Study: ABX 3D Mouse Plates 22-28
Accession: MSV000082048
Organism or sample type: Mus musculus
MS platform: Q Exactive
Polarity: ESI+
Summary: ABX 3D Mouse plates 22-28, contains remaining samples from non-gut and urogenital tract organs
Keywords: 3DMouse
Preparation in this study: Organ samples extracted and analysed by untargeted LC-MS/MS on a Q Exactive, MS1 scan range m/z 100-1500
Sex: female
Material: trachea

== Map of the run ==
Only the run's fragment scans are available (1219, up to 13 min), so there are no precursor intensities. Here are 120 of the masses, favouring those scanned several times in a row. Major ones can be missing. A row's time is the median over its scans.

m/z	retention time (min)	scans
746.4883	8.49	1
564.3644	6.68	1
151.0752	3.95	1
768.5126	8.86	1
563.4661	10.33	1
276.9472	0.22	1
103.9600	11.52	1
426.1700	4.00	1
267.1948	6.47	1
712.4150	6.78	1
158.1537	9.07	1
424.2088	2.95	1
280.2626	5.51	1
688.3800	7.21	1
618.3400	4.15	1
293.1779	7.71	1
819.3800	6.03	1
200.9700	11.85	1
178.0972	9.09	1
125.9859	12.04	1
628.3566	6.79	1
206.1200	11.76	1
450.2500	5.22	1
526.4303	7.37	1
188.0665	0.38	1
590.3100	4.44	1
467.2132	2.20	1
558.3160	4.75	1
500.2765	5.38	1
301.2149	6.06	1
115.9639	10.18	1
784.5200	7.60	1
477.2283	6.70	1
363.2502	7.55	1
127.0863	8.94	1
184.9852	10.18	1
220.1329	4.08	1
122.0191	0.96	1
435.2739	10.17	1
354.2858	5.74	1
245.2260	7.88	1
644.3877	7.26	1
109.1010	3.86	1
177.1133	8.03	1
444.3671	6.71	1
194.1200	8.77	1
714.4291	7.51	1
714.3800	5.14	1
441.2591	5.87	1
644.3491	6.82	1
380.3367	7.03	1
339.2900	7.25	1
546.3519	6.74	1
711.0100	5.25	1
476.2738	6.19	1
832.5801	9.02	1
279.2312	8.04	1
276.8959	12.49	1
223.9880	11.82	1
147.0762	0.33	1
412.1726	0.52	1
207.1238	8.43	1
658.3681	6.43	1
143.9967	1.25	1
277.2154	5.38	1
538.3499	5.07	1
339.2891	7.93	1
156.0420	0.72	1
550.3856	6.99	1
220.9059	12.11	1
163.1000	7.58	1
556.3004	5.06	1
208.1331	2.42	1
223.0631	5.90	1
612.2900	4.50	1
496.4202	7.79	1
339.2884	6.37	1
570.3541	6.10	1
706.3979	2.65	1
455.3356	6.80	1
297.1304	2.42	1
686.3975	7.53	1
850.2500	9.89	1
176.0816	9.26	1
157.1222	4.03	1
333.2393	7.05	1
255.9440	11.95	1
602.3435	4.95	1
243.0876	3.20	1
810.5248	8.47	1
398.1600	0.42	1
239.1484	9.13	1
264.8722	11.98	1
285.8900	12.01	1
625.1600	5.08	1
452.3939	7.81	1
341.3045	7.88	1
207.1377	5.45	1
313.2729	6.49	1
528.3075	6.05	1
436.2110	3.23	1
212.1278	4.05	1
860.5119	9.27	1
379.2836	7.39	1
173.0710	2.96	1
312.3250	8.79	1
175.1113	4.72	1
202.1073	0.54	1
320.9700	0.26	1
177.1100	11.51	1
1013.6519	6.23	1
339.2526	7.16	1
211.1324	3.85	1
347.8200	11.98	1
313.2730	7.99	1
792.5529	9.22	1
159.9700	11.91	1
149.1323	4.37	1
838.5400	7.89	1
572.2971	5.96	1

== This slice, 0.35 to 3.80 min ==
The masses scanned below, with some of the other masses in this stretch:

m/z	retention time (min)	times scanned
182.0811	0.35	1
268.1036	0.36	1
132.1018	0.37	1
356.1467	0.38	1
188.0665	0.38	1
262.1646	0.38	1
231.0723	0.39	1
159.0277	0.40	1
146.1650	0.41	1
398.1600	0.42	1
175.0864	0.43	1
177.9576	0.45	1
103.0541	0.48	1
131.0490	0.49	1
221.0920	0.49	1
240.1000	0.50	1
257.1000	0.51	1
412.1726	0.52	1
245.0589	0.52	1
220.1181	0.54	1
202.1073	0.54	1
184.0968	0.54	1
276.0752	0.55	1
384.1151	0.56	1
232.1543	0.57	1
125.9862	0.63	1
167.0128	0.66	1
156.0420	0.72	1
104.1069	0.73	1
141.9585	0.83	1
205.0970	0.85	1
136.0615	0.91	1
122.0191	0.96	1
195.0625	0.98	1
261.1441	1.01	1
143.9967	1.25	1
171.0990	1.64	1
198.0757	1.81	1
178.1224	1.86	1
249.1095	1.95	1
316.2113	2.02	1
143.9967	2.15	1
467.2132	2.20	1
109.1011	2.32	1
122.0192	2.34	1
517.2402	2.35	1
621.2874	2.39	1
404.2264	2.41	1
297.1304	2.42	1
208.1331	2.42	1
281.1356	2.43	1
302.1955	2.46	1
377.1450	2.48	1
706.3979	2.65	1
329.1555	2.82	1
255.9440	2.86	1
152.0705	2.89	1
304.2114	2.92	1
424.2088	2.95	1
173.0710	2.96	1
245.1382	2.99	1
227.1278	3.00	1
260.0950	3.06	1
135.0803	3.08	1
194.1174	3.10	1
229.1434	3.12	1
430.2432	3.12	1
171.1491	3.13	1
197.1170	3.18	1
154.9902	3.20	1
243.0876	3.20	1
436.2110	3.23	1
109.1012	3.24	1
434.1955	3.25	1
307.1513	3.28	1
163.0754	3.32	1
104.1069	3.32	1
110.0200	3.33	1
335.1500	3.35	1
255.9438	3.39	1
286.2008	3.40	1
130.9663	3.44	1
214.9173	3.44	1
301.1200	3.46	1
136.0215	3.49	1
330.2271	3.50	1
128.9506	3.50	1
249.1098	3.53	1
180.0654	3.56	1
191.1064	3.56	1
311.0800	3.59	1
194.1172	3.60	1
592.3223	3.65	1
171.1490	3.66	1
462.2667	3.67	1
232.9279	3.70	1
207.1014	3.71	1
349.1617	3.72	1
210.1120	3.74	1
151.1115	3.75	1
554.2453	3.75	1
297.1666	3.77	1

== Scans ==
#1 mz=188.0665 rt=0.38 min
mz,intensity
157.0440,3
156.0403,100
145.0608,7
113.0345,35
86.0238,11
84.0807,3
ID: Likely formula C6H9N3O4 ([M+H]+, ion C6H10N3O4+). (p = 0.92).
Peak formulas, by exact mass: 156.0403 C5H6N3O3+ (loss of CH4O); 145.0608 C5H9N2O3+ (loss of HNCO); 113.0345 C4H5N2O2+ (loss of C2H5NO2); 86.0238 C3H4NO2+
Ranked candidates for C6H9N3O4 [M+H]+: COCCn1c(=O)[nH]c(=O)[nH]c1=O (in silico) (17%); not listed (83%)

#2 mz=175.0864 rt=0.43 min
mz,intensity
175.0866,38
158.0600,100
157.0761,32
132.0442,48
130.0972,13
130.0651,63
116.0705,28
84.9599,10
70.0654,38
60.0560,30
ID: The ion is C10H11N2O+. May be an in-source fragment. (p = 0.99).
Peak formulas, by exact mass: 175.0866 precursor; 158.0600 C10H8NO+ (loss of NH3); 157.0761 C10H9N2+ (loss of H2O); 132.0442 C8H6NO+ (loss of C2H5N); 130.0651 C9H8N+ (loss of CH3NO); 70.0654 C4H8N+

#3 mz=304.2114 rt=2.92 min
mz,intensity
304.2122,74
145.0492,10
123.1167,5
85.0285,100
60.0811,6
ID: The ion is C15H30NO5+. (p = 1.00). Likely class: Fatty Acyls.
Peak formulas, by exact mass: 304.2122 precursor; 145.0492 C6H9O4+; 123.1167 C9H15+; 85.0285 C4H5O2+; 60.0811 C3H10N+

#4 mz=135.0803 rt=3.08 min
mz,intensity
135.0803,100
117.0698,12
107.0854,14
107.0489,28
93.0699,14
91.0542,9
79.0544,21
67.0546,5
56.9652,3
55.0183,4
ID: The ion is C9H11O+. (p = 1.00).
Peak formulas, by exact mass: 135.0803 precursor; 117.0698 C9H9+ (loss of H2O); 107.0854 C8H11+ (loss of CO); 107.0489 C7H7O+ (loss of C2H4); 93.0699 C7H9+ (loss of C2H2O); 91.0542 C7H7+ (loss of C2H4O); 79.0544 C6H7+ (loss of C3H4O); 67.0546 C5H7+ (loss of C4H4O); 55.0183 C3H3O+ (loss of C6H8)
Ranked candidates for C9H12O2 [M+H-H2O]+: 3a-hydroxy-5,6,7,7a-tetrahydro-4H-inden-1-one, O=C1C=CC2(O)CCCCC12 (5%); 7-hydroxy-3a,4,5,6,7,7a-hexahydroinden-1-one, O=C1C=CC2CCCC(O)C12 (3%); 3-(cyclohexen-1-yl)prop-2-enoic acid, O=C(O)C=CC1=CCCCC1 (3%); not listed (89%)

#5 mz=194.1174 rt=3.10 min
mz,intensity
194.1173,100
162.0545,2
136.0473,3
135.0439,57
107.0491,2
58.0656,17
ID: Tentatively (4-carboxyphenyl)methyl-trimethylazanium, C[N+](C)(C)Cc1ccc(C(=O)O)cc1 (C11H16NO2, [M]+). (p = 0.58).
Peak formulas, by exact mass: 194.1173 precursor; 135.0439 C8H7O2+ (loss of C3H9N); 107.0491 C7H7O+ (loss of C4H9NO); 58.0656 C3H8N+
Ranked candidates for C11H16NO2 [M]+: (4-carboxyphenyl)methyl-trimethylazanium, C[N+](C)(C)Cc1ccc(C(=O)O)cc1 (58%); (3-carboxyphenyl)methyl-trimethylazanium, C[N+](C)(C)Cc1cccc(C(=O)O)c1 (6%); not listed (36%)

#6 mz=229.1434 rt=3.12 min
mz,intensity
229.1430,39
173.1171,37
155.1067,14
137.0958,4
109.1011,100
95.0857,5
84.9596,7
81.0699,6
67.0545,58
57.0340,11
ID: Likely formula C12H20O4 ([M+H]+, ion C12H21O4+). (p = 0.98).
Peak formulas, by exact mass: 229.1430 precursor; 173.1171 C9H17O3+ (loss of C3H4O); 155.1067 C9H15O2+ (loss of C3H6O2); 137.0958 C9H13O+ (loss of C3H8O3); 109.1011 C8H13+; 95.0857 C7H11+; 81.0699 C6H9+; 67.0545 C5H7+; 57.0340 C3H5O+

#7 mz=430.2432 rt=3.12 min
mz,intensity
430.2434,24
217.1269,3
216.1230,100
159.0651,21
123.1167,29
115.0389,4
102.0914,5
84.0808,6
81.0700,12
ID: Likely COC(=O)CCC(=O)OCCN1C(C)(C)CC(OC(=O)CCC(=O)OC)CC1(C)C (C21H35NO8, [M+H]+). (p = 0.77). Likely class: Carboxylic acids and derivatives.
Peak formulas, by exact mass: 430.2434 precursor; 216.1230 C10H18NO4+; 159.0651 C7H11O4+ (piece *CCOC(=O)CCC(=O)OC); 123.1167 C9H15+; 115.0389 C5H7O3+ (piece *C(=O)CCC(=O)OC); 102.0914 C5H12NO+; 84.0808 C5H10N+ tetrahydropyridinium (piperidine type); 81.0700 C6H9+
Ranked candidates for C21H35NO8 [M+H]+: COC(=O)CCC(=O)OCCN1C(C)(C)CC(OC(=O)CCC(=O)OC)CC1(C)C (77%); not listed (23%)

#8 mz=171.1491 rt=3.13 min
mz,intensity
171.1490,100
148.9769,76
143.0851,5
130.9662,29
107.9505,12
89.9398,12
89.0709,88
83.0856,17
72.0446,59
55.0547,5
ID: Tentatively 3-Cyclohexyl-1,1-dimethylurea, CN(C)C(=O)NC1CCCCC1 (C9H18N2O, [M+H]+). (p = 0.60).
Peak formulas, by exact mass: 171.1490 precursor; 89.0709 C3H9N2O+ (loss of C6H10); 83.0856 C6H11+ (loss of C3H8N2O); 72.0446 C3H6NO+ (loss of C6H13N); 55.0547 C4H7+
Ranked candidates for C9H18N2O [M+H]+: 3-Cyclohexyl-1,1-dimethylurea, CN(C)C(=O)NC1CCCCC1 (60%); not listed (40%)

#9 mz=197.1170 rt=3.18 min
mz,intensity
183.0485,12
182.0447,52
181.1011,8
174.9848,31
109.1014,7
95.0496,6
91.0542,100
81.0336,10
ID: Best ion formula, uncertain: C11H17O3+. This scan alone may not settle the call. (p = 0.85).
Peak formulas, by exact mass: 109.1014 C8H13+ (loss of C3H4O3); 95.0496 C6H7O+; 91.0542 C7H7+; 81.0336 C5H5O+

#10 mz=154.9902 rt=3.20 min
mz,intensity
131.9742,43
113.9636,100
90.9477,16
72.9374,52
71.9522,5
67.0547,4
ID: Likely inorganic or metal-containing ion. (p = 0.80)

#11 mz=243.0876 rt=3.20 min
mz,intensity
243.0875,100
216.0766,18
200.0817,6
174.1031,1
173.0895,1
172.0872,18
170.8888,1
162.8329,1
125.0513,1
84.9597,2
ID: lumichrome, Cc1cc2nc3[nH]c(=O)[nH]c(=O)c3nc2cc1C; C12H10N4O2, [M+H]+. No standard was run. (p = 0.92). Likely class: Pteridines and derivatives.
Peak formulas, by exact mass: 243.0875 precursor; 216.0766 C11H10N3O2+ (loss of HCN); 200.0817 C11H10N3O+ (loss of HNCO); 172.0872 C10H10N3+ (loss of C2HNO2)
Ranked candidates for C12H10N4O2 [M+H]+: lumichrome, Cc1cc2nc3[nH]c(=O)[nH]c(=O)c3nc2cc1C (92%); not listed (8%)

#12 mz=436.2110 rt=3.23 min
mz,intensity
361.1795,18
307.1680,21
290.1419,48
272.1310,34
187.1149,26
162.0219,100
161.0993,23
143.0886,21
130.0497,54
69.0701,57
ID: Likely formula C18H33N3O7S ([M+H]+, ion C18H34N3O7S+). (p = 0.99). Likely class: Carboxylic acids and derivatives.
Peak formulas, by exact mass: 361.1795 C16H29N2O5S+ (loss of C2H5NO2); 307.1680 C13H27N2O4S+; 290.1419 C13H24NO4S+; 272.1310 C13H22NO3S+; 187.1149 C10H19OS+; 162.0219 C5H8NO3S+; 161.0993 C8H17OS+; 143.0886 C8H15S+; 130.0497 C5H8NO3+; 69.0701 C5H9+

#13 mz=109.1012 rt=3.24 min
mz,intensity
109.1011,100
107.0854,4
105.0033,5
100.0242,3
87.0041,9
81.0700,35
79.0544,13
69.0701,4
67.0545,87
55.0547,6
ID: The ion is C8H13+. (p = 1.00).
Peak formulas, by exact mass: 109.1011 precursor; 81.0700 C6H9+ (loss of C2H4); 79.0544 C6H7+ (loss of C2H6); 69.0701 C5H9+ (loss of C3H4); 67.0545 C5H7+ (loss of C3H6); 55.0547 C4H7+ (loss of C4H6)

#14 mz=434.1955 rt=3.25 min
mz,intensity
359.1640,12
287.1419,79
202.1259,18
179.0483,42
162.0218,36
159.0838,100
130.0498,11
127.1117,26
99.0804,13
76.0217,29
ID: Likely formula C18H31N3O7S ([M+H]+, ion C18H32N3O7S+). (p = 0.99).
Peak formulas, by exact mass: 359.1640 C16H27N2O5S+ (loss of C2H5NO2); 287.1419 C13H23N2O3S+; 202.1259 C10H20NOS+; 162.0218 C5H8NO3S+; 159.0838 C8H15OS+; 130.0498 C5H8NO3+; 127.1117 C8H15O+; 99.0804 C6H11O+; 76.0217 C2H6NS+
Ranked candidates for C18H31N3O7S [M+H]+: CCCCCC(=O)CCSCC(NC(=O)CCC(N)C(=O)O)C(=O)NCC(=O)O (in silico) (21%); not listed (79%)

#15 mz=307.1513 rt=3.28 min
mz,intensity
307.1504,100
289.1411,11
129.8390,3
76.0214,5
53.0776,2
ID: Likely formula C15H24O5 ([M+Na]+, ion C15H24NaO5+). (p = 0.75).
Peak formulas, by exact mass: 307.1504 precursor; 289.1411 C15H22NaO4+ (loss of H2O)

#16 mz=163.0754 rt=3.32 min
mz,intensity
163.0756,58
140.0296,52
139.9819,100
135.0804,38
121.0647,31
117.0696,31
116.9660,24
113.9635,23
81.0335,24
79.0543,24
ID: The ion is C10H11O2+. This scan alone may not settle the call.

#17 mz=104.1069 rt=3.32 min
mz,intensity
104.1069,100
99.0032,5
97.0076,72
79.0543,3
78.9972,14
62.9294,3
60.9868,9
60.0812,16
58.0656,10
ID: The ion is C5H14NO+.

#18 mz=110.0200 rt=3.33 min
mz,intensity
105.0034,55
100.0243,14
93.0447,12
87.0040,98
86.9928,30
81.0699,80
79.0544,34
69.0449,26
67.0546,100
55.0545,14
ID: Likely inorganic or metal-containing ion. This scan alone may not settle the call. (p = 0.89)

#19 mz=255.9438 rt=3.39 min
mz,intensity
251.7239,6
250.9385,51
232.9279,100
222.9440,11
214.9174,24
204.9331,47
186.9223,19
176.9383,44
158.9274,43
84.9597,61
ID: Likely inorganic or metal-containing ion. (p = 0.80)

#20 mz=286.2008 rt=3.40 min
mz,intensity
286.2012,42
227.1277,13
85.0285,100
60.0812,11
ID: The ion is C15H28NO4+. (p = 1.00). Likely class: Fatty Acyls.
Peak formulas, by exact mass: 286.2012 precursor; 227.1277 C12H19O4+ (loss of C3H9N); 85.0285 C4H5O2+; 60.0812 C3H10N+

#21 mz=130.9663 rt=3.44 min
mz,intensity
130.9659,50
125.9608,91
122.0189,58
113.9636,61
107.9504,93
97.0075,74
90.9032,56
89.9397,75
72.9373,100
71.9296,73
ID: Probably not a sample metabolite as such: iron adduct ion, FeC2H5NO2+. (p = 0.97)

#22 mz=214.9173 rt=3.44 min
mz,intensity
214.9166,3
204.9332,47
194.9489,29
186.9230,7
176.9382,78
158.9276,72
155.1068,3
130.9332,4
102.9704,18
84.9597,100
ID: Likely inorganic or metal-containing ion. (p = 0.80)

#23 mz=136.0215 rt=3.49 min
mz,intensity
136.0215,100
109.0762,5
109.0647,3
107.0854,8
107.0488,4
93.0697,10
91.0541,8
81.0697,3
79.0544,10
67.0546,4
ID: Likely inorganic or metal-containing ion. This scan alone may not settle the call. (p = 0.78)

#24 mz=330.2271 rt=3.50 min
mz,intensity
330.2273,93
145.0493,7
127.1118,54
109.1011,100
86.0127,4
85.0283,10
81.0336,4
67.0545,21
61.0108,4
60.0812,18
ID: Likely formula C17H31NO5 ([M+H]+, ion C17H32NO5+). (p = 0.89).
Peak formulas, by exact mass: 330.2273 precursor; 145.0493 C6H9O4+; 127.1118 C8H15O+; 109.1011 C8H13+; 85.0283 C4H5O2+; 67.0545 C5H7+; 60.0812 C3H10N+

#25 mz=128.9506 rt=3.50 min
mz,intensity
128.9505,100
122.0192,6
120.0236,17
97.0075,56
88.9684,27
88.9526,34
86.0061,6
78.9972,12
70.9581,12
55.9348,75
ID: Likely inorganic or metal-containing ion. (p = 0.80)

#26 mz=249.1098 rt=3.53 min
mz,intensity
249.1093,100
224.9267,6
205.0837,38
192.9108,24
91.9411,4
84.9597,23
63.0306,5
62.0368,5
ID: Best ion formula, uncertain: C12H18NaO4+. This ion alone may not settle the call.

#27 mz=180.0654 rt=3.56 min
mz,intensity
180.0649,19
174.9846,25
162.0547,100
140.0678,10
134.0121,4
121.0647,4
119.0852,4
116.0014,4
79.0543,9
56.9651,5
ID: The ion is C9H10NO3+. (p = 0.97).
Peak formulas, by exact mass: 180.0649 precursor; 162.0547 C9H8NO2+ (loss of H2O); 79.0543 C6H7+
Ranked candidates for C9H9NO3 [M+H]+: O=C(O)c1cc2c(nc1O)CCC2 (10%); 7-(hydroxymethyl)-4-methyl-1H-furo[3,4-c]pyridin-3-one, Cc1ncc(CO)c2c1C(=O)OC2 (3%); not listed (87%)

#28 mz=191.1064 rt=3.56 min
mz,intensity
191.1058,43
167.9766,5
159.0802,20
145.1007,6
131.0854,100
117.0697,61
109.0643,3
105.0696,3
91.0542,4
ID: The ion is C12H15O2+. (p = 1.00).
Peak formulas, by exact mass: 191.1058 precursor; 159.0802 C11H11O+ (loss of CH4O); 145.1007 C11H13+ (loss of CH2O2); 131.0854 C10H11+ (loss of C2H4O2); 117.0697 C9H9+ (loss of C3H6O2); 91.0542 C7H7+

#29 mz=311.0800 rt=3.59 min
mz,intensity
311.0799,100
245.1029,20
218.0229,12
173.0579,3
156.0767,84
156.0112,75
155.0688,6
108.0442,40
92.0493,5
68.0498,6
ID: [M+H]+ of Sulfadimethoxine (C12H14N4O4S); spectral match. COc1cc(NS(=O)(=O)c2ccc(N)cc2)nc(OC)n1 Could also be Sulfadoxine (COc1ncnc(NS(=O)(=O)c2ccc(N)cc2)c1OC). Belongs to Benzenoids / Benzene and substituted derivatives.
Peak formulas, by exact mass: 311.0799 precursor; 245.1029 C12H13N4O2+ (loss of H2O2S); 218.0229 C6H8N3O4S+ (loss of C6H7N); 156.0767 C6H10N3O2+; 156.0112 C6H6NO2S+; 108.0442 C6H6NO+; 92.0493 C6H6N+

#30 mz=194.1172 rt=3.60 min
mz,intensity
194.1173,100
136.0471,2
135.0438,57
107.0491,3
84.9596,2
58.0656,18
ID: Tentatively (4-carboxyphenyl)methyl-trimethylazanium, C[N+](C)(C)Cc1ccc(C(=O)O)cc1 (C11H16NO2, [M]+). (p = 0.58).
Peak formulas, by exact mass: 194.1173 precursor; 135.0438 C8H7O2+ (loss of C3H9N); 107.0491 C7H7O+ (loss of C4H9NO); 58.0656 C3H8N+
Ranked candidates for C11H16NO2 [M]+: (4-carboxyphenyl)methyl-trimethylazanium, C[N+](C)(C)Cc1ccc(C(=O)O)cc1 (58%); (3-carboxyphenyl)methyl-trimethylazanium, C[N+](C)(C)Cc1cccc(C(=O)O)c1 (6%); not listed (36%)

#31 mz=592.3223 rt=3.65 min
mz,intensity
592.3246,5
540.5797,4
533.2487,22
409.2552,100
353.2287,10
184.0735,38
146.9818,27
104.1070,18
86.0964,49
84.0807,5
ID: A weak lead: LPC 18:1;O3, C26H52NO10P, [M+Na]+. This scan alone may not settle the call. (p = 0.64).
Peak formulas, by exact mass: 592.3246 precursor; 533.2487 C23H43NaO10P+ (loss of C3H9N); 409.2552 C21H38NaO6+; 353.2287 C18H34NaO5+; 146.9818 C2H5NaO4P+; 104.1070 C5H14NO+; 86.0964 C5H12N+; 84.0807 C5H10N+

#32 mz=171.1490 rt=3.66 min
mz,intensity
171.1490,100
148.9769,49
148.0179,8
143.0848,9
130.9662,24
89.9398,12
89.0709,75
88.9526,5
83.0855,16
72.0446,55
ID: Tentatively 3-Cyclohexyl-1,1-dimethylurea, CN(C)C(=O)NC1CCCCC1 (C9H18N2O, [M+H]+). (p = 0.59).
Peak formulas, by exact mass: 171.1490 precursor; 89.0709 C3H9N2O+ (loss of C6H10); 83.0855 C6H11+ (loss of C3H8N2O); 72.0446 C3H6NO+ (loss of C6H13N)
Ranked candidates for C9H18N2O [M+H]+: 3-Cyclohexyl-1,1-dimethylurea, CN(C)C(=O)NC1CCCCC1 (59%); not listed (41%)

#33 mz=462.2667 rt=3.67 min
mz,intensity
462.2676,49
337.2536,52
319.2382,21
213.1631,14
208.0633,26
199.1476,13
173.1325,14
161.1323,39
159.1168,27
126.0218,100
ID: Level 3: related to the [M+H-2H2O]+ ion of taurohyocholic acid, CC(CCC(=O)NCCS(=O)(=O)O)C1CCC2C3C(O)C(O)C4CC(O)CCC4(C)C3CCC12C, with -H2O (-18.0106 Da). Ion formula C26H40NO4S+. The scaffold is a hypothesis.
Peak formulas, by exact mass: 462.2676 precursor; 337.2536 C24H33O+; 213.1631 C16H21+; 208.0633 C7H14NO4S+; 199.1476 C15H19+; 173.1325 C13H17+; 161.1323 C12H17+; 159.1168 C12H15+; 126.0218 C2H8NO3S+

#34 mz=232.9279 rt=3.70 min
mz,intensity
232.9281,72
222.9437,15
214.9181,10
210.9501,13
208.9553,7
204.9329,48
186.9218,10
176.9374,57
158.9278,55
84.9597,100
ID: Likely inorganic or metal-containing ion. (p = 0.80)

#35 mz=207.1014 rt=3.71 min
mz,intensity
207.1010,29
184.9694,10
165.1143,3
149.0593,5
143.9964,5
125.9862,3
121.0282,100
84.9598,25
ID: The ion is C12H15O3+. This scan alone may not settle the call. (p = 0.93).
Peak formulas, by exact mass: 207.1010 precursor; 149.0593 C9H9O2+ (loss of C3H6O); 121.0282 C7H5O2+ (loss of C5H10O)

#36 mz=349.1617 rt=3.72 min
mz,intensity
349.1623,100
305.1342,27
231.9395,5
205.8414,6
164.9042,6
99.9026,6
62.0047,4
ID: Best ion formula, uncertain: C17H26NaO6+.

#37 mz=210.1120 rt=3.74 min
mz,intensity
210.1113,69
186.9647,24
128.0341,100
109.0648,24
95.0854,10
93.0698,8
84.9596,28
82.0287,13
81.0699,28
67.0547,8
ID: The ion is C11H16NO3+. (p = 0.99). Likely class: Carboxylic acids and derivatives.
Peak formulas, by exact mass: 210.1113 precursor; 128.0341 C5H6NO3+ (loss of C6H10); 109.0648 C7H9O+; 95.0854 C7H11+; 93.0698 C7H9+; 82.0287 C4H4NO+; 81.0699 C6H9+; 67.0547 C5H7+

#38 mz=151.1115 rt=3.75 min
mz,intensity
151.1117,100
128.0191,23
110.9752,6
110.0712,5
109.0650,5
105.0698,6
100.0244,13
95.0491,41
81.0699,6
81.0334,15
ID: The ion is C10H15O+. (p = 1.00).
Peak formulas, by exact mass: 151.1117 precursor; 109.0650 C7H9O+ (loss of C3H6); 105.0698 C8H9+ (loss of C2H6O); 95.0491 C6H7O+ (loss of C4H8); 81.0699 C6H9+ (loss of C4H6O); 81.0334 C5H5O+ (loss of C5H10)
Ranked candidates for C10H16O2 [M+H-H2O]+: (5-pentylfuran-2-yl)methanol, CCCCCc1ccc(CO)o1 (5%); Jasmine lactone, CCC=CCC1CCCC(=O)O1 (5%); 4,5-Epoxy-(E)-2-decenal, CCCCCC1OC1C=CC=O (3%); not listed (87%)

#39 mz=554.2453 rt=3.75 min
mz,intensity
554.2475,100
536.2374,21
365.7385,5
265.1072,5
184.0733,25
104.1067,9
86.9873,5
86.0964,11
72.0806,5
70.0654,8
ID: Small ions: 104.1067 C5H14NO+, 86.0964 C5H12N+, 72.0806 C4H10N+, 70.0654 C4H8N+. Commonly read as 104.1067 (choline), 70.0654 (proline immonium), though other structures fit.

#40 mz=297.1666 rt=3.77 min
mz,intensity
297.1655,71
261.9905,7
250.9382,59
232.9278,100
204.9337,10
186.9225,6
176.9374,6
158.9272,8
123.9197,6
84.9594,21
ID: Likely inorganic or metal-containing ion. (p = 0.80)

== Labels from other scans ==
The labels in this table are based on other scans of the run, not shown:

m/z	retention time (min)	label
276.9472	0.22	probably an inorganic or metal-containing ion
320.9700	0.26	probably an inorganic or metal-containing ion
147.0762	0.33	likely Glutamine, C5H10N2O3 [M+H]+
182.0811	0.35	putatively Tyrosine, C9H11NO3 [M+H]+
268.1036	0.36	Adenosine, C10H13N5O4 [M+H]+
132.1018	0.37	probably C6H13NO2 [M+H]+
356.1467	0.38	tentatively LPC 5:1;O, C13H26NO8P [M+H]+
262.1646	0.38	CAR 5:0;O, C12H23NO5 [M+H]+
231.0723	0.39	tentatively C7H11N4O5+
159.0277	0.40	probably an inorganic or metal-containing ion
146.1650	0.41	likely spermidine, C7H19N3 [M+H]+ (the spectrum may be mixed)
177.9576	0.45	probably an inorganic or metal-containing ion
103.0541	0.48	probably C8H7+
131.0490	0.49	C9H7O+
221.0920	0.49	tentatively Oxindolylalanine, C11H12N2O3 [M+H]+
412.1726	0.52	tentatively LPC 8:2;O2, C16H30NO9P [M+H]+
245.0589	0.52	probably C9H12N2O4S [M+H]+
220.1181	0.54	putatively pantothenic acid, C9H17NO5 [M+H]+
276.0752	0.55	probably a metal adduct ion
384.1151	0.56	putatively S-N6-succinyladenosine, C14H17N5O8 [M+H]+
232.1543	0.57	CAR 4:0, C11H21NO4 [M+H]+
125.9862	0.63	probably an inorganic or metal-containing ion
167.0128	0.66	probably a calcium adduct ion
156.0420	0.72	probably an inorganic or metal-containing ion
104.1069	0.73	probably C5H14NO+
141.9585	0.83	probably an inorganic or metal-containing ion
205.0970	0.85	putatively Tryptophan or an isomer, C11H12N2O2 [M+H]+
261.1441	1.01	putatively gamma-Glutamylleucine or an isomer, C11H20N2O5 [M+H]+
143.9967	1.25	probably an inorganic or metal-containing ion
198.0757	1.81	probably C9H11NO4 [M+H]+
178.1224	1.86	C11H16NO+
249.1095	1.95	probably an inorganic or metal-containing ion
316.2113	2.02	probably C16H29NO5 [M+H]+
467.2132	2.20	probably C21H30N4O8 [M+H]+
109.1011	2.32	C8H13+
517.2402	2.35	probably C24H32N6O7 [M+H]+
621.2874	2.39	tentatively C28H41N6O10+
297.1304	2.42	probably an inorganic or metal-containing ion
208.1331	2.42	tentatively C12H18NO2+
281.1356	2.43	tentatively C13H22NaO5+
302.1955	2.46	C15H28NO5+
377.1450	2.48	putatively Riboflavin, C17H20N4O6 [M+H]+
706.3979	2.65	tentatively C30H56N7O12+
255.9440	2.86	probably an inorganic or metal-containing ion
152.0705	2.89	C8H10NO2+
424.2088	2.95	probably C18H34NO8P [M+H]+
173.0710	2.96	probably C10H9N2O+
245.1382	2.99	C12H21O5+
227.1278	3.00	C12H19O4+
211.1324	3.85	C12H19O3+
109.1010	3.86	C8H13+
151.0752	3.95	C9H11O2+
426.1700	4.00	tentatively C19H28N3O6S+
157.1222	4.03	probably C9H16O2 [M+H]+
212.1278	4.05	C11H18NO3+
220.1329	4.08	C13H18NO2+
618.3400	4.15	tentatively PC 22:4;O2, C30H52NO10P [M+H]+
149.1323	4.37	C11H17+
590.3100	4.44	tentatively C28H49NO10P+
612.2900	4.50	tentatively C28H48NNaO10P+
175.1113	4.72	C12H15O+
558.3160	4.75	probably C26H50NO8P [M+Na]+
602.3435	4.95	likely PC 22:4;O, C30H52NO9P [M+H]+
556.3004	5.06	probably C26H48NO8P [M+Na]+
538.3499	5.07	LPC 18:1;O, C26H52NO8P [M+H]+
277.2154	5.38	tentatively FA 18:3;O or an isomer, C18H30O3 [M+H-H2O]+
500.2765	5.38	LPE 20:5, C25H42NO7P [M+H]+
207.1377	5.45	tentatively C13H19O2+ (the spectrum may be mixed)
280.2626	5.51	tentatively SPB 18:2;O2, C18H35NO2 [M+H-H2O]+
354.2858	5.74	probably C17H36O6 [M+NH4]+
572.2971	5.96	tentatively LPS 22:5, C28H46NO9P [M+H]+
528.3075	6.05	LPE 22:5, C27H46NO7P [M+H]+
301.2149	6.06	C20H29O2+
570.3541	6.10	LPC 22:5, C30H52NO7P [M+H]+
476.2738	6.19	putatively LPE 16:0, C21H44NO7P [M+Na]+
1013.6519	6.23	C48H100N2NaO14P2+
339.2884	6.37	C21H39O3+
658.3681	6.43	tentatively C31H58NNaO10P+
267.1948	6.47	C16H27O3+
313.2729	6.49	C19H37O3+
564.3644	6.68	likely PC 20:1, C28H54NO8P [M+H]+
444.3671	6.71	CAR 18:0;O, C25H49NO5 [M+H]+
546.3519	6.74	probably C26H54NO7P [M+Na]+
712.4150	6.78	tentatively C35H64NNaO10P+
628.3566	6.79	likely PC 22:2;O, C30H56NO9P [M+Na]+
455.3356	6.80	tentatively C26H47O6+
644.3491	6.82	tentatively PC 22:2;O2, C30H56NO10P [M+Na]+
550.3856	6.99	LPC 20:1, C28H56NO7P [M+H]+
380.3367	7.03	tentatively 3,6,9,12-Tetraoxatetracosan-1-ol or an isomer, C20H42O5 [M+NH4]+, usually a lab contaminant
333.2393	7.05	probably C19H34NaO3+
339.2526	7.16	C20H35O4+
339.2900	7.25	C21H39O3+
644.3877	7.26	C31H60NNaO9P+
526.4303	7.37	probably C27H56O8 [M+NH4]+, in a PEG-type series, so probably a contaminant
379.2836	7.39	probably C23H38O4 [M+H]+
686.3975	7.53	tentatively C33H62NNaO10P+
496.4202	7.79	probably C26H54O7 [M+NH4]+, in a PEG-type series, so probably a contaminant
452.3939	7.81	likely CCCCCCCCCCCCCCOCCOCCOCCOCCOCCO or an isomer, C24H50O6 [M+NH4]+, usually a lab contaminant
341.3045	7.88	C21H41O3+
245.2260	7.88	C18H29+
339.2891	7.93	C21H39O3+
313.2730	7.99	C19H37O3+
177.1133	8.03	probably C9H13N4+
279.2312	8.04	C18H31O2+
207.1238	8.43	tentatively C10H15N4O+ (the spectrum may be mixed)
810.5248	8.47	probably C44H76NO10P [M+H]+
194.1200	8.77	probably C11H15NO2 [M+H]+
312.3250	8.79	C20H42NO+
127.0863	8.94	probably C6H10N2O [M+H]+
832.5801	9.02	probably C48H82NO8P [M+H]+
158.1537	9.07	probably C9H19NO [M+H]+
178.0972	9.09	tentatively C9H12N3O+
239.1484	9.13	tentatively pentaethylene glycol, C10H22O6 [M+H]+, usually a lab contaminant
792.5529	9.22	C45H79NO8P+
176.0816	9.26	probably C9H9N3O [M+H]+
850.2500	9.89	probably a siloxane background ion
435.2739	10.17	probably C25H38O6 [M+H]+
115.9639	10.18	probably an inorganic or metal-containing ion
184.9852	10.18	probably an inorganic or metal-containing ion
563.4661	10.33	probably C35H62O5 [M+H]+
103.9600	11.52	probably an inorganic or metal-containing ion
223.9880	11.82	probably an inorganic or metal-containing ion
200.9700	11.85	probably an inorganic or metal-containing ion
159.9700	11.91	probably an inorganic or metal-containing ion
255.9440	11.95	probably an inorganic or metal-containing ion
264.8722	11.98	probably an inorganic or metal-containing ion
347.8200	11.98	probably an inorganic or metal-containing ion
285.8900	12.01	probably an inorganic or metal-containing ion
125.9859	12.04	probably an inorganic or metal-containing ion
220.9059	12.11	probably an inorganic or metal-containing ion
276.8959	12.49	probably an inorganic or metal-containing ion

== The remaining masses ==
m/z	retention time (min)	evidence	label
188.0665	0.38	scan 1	probably C6H9N3O4 [M+H]+
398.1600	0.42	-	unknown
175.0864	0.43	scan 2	C10H11N2O+
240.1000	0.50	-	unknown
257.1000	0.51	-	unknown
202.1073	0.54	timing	probably [M+H-H2O]+ of the molecule that gives 220.1181 (putatively pantothenic acid)
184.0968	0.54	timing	probably [M+H-2H2O]+ of the molecule that gives 220.1181 (putatively pantothenic acid)
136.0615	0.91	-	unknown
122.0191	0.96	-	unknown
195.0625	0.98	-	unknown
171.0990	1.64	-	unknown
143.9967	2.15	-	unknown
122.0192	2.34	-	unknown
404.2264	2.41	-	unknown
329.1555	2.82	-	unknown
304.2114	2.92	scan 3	C15H30NO5+
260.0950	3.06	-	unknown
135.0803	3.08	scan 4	C9H11O+
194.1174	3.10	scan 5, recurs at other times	tentatively (4-carboxyphenyl)methyl-trimethylazanium, C11H16NO2 [M]+, usually a lab contaminant (perhaps background, or a peak's tail)
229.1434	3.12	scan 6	probably C12H20O4 [M+H]+
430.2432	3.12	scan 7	likely COC(=O)CCC(=O)OCCN1C(C)(C)CC(OC(=O)CCC(=O)OC)CC1(C)C, C21H35NO8 [M+H]+, usually a lab contaminant
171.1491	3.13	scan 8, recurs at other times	tentatively 3-Cyclohexyl-1,1-dimethylurea, C9H18N2O [M+H]+ (perhaps background, or a peak's tail)
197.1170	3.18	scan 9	tentatively C11H17O3+
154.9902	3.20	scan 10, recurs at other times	probably an inorganic or metal-containing ion (perhaps background, or a peak's tail)
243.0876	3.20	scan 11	lumichrome, C12H10N4O2 [M+H]+
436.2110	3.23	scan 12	probably C18H33N3O7S [M+H]+
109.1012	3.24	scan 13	C8H13+
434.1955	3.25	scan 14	probably C18H31N3O7S [M+H]+
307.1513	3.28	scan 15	probably C15H24O5 [M+Na]+
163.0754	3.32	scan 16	probably C10H11O2+
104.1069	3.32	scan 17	probably C5H14NO+
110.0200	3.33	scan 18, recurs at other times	probably an inorganic or metal-containing ion (perhaps background, or a peak's tail)
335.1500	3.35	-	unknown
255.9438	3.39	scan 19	probably an inorganic or metal-containing ion
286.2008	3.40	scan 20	C15H28NO4+
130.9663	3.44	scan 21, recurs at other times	probably an iron adduct ion (perhaps background, or a peak's tail)
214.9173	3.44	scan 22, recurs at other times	probably an inorganic or metal-containing ion (perhaps background, or a peak's tail)
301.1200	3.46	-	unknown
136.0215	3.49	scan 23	probably an inorganic or metal-containing ion
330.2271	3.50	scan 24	probably C17H31NO5 [M+H]+
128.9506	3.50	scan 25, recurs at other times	probably an inorganic or metal-containing ion (perhaps background, or a peak's tail)
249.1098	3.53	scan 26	tentatively C12H18NaO4+
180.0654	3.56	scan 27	C9H10NO3+
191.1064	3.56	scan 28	C12H15O2+
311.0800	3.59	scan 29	putatively Sulfadimethoxine or an isomer, C12H14N4O4S [M+H]+, often an added standard
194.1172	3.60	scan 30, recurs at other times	tentatively (4-carboxyphenyl)methyl-trimethylazanium, C11H16NO2 [M]+, usually a lab contaminant (perhaps background, or a peak's tail)
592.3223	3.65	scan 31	tentatively LPC 18:1;O3, C26H52NO10P [M+Na]+
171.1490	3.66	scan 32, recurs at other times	tentatively 3-Cyclohexyl-1,1-dimethylurea, C9H18N2O [M+H]+ (perhaps background, or a peak's tail)
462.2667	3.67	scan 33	C26H40NO4S+
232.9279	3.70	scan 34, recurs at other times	probably an inorganic or metal-containing ion (perhaps background, or a peak's tail)
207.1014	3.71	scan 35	probably C12H15O3+
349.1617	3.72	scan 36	tentatively C17H26NaO6+
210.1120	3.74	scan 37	C11H16NO3+
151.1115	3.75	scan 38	C10H15O+
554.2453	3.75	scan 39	unknown
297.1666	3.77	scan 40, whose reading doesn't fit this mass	unknown
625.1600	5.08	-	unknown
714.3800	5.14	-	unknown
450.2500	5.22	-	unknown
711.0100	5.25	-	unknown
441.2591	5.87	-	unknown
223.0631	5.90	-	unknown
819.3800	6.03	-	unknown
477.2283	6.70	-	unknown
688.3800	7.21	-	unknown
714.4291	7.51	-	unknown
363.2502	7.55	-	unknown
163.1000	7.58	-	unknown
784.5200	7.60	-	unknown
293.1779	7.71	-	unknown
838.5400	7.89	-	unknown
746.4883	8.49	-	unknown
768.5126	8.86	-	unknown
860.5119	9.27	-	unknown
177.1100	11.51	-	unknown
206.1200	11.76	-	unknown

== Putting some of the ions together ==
- At 0.54 min, 3 masses probably come from one molecule, putatively pantothenic acid (C9H17NO5): 220.1181 [M+H]+, 202.1073 [M+H-H2O]+ and 184.0968 [M+H-2H2O]+.